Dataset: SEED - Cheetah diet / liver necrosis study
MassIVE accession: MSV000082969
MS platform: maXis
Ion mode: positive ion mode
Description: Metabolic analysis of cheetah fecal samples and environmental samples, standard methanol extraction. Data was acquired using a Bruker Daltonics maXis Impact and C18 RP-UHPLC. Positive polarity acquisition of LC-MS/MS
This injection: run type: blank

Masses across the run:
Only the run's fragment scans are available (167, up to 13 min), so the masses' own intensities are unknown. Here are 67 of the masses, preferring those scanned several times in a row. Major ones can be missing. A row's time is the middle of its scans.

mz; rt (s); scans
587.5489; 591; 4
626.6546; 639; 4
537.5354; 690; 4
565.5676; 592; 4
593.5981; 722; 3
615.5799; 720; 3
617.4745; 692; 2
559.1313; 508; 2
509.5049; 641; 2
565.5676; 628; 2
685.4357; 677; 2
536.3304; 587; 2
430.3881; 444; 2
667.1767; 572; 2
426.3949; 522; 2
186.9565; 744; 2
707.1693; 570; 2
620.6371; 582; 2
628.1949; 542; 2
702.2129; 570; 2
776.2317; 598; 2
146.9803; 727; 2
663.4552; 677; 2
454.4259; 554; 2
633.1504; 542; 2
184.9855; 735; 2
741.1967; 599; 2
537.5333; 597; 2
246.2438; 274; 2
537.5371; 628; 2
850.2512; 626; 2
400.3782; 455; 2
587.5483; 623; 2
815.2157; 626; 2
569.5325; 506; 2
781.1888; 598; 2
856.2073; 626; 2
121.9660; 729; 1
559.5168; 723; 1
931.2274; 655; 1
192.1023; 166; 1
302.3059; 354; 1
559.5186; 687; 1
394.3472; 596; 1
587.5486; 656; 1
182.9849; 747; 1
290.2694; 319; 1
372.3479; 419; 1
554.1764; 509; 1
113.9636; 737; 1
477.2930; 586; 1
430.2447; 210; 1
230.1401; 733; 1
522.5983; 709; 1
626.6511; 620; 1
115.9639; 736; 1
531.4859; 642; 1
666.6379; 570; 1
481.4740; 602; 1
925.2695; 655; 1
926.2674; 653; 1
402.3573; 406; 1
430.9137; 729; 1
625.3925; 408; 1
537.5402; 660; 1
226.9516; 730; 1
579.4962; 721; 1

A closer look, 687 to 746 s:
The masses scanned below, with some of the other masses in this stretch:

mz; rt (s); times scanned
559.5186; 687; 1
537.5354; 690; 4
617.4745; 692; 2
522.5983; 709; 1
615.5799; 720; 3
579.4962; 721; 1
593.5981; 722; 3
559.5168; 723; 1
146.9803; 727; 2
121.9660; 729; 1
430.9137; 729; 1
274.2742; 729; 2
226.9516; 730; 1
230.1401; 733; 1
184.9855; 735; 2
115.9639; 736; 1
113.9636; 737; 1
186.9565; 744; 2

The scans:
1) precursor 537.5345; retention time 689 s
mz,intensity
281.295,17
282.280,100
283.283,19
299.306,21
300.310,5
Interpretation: [M+H]+ of C34H68N2O2; a weak lead is N-[2-(hexadecanoylamino)ethyl]hexadecanamide, CCCCCCCCCCCCCCCC(=O)NCCNC(=O)CCCCCCCCCCCCCCC or something close to it. Likely class: Fatty Acyls.
Assigned peaks: 281.295 C18H37N2+; 282.280 C18H36NO+; 299.306 C18H39N2O+

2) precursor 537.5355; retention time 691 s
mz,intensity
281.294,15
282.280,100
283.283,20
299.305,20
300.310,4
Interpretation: [M+H]+ of C34H68N2O2; a weak lead is N-[2-(hexadecanoylamino)ethyl]hexadecanamide, CCCCCCCCCCCCCCCC(=O)NCCNC(=O)CCCCCCCCCCCCCCC or something close to it. Likely class: Fatty Acyls.
Assigned peaks: 281.294 C18H37N2+; 282.280 C18H36NO+; 299.305 C18H39N2O+

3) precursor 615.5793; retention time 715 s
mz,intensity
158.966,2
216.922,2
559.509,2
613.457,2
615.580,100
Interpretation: Reads as inorganic or metal-containing ion.

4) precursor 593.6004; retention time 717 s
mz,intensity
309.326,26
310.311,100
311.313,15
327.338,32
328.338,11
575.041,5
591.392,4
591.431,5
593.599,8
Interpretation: Ranked ion formulas (unconfirmed): C38H77N2O2+ 0.27.

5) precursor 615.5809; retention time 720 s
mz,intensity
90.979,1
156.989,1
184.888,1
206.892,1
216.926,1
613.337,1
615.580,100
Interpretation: Reads as inorganic or metal-containing ion. A better scan would help confirm this.

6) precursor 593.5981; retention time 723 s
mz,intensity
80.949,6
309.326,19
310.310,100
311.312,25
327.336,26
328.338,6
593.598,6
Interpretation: [M+H]+ of C38H76N2O2; probably CCCCCCCCCCCCCCCCCC(=O)NCCNC(=O)CCCCCCCCCCCCCCCCC or a near isomer. Likely class: Fatty Acyls.
Assigned peaks: 309.326 C20H41N2+; 310.310 C20H40NO+; 327.336 C20H43N2O+; 593.598 precursor

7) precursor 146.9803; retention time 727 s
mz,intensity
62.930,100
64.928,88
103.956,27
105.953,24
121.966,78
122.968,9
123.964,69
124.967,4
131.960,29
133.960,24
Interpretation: Reads as inorganic or metal-containing ion.

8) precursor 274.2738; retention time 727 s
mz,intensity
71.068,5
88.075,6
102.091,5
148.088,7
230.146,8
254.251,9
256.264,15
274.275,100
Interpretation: [M+H]+ of C16H35NO2; a weak lead is Lauryldiethanolamine, CCCCCCCCCCCCN(CCO)CCO or something close to it.

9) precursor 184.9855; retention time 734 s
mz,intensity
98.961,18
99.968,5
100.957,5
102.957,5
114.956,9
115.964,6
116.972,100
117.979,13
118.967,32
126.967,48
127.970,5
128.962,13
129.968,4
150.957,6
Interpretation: Reads as inorganic or metal-containing ion.

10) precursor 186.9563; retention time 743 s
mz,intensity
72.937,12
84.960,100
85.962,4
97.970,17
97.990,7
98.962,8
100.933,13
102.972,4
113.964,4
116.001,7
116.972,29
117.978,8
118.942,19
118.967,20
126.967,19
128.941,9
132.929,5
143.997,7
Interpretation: Reads as inorganic or metal-containing ion.

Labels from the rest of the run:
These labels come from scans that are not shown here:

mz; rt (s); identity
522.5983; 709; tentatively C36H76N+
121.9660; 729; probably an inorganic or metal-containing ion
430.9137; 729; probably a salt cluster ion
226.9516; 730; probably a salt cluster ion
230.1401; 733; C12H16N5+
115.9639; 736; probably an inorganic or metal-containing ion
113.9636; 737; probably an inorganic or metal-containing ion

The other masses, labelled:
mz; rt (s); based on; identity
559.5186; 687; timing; probably [M+Na]+ of the molecule that gives 537.5354 (tentatively N-[2-(hexadecanoylamino)ethyl]hexadecanamide or an isomer), usually a lab contaminant
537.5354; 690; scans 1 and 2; tentatively N-[2-(hexadecanoylamino)ethyl]hexadecanamide or an isomer, C34H68N2O2 [M+H]+, usually a lab contaminant
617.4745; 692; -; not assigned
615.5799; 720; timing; probably [M+Na]+ of the molecule that gives 593.5981 (C38H76N2O2), usually a lab contaminant
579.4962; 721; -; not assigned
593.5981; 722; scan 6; likely CCCCCCCCCCCCCCCCCC(=O)NCCNC(=O)CCCCCCCCCCCCCCCCC or an isomer, C38H76N2O2 [M+H]+, usually a lab contaminant
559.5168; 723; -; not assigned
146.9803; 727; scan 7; probably an inorganic or metal-containing ion
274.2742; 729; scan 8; tentatively Lauryldiethanolamine or an isomer, C16H35NO2 [M+H]+, usually a lab contaminant
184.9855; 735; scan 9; probably an inorganic or metal-containing ion
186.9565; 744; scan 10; probably an inorganic or metal-containing ion

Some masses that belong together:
- At 690 s, 2 masses probably come from one molecule, tentatively N-[2-(hexadecanoylamino)ethyl]hexadecanamide or an isomer (C34H68N2O2), usually a lab contaminant: 537.5354 [M+H]+ and 559.5186 [M+Na]+.
- At 722 s, 2 masses probably come from one molecule, likely CCCCCCCCCCCCCCCCCC(=O)NCCNC(=O)CCCCCCCCCCCCCCCCC or an isomer (C38H76N2O2), usually a lab contaminant: 593.5981 [M+H]+ and 615.5799 [M+Na]+.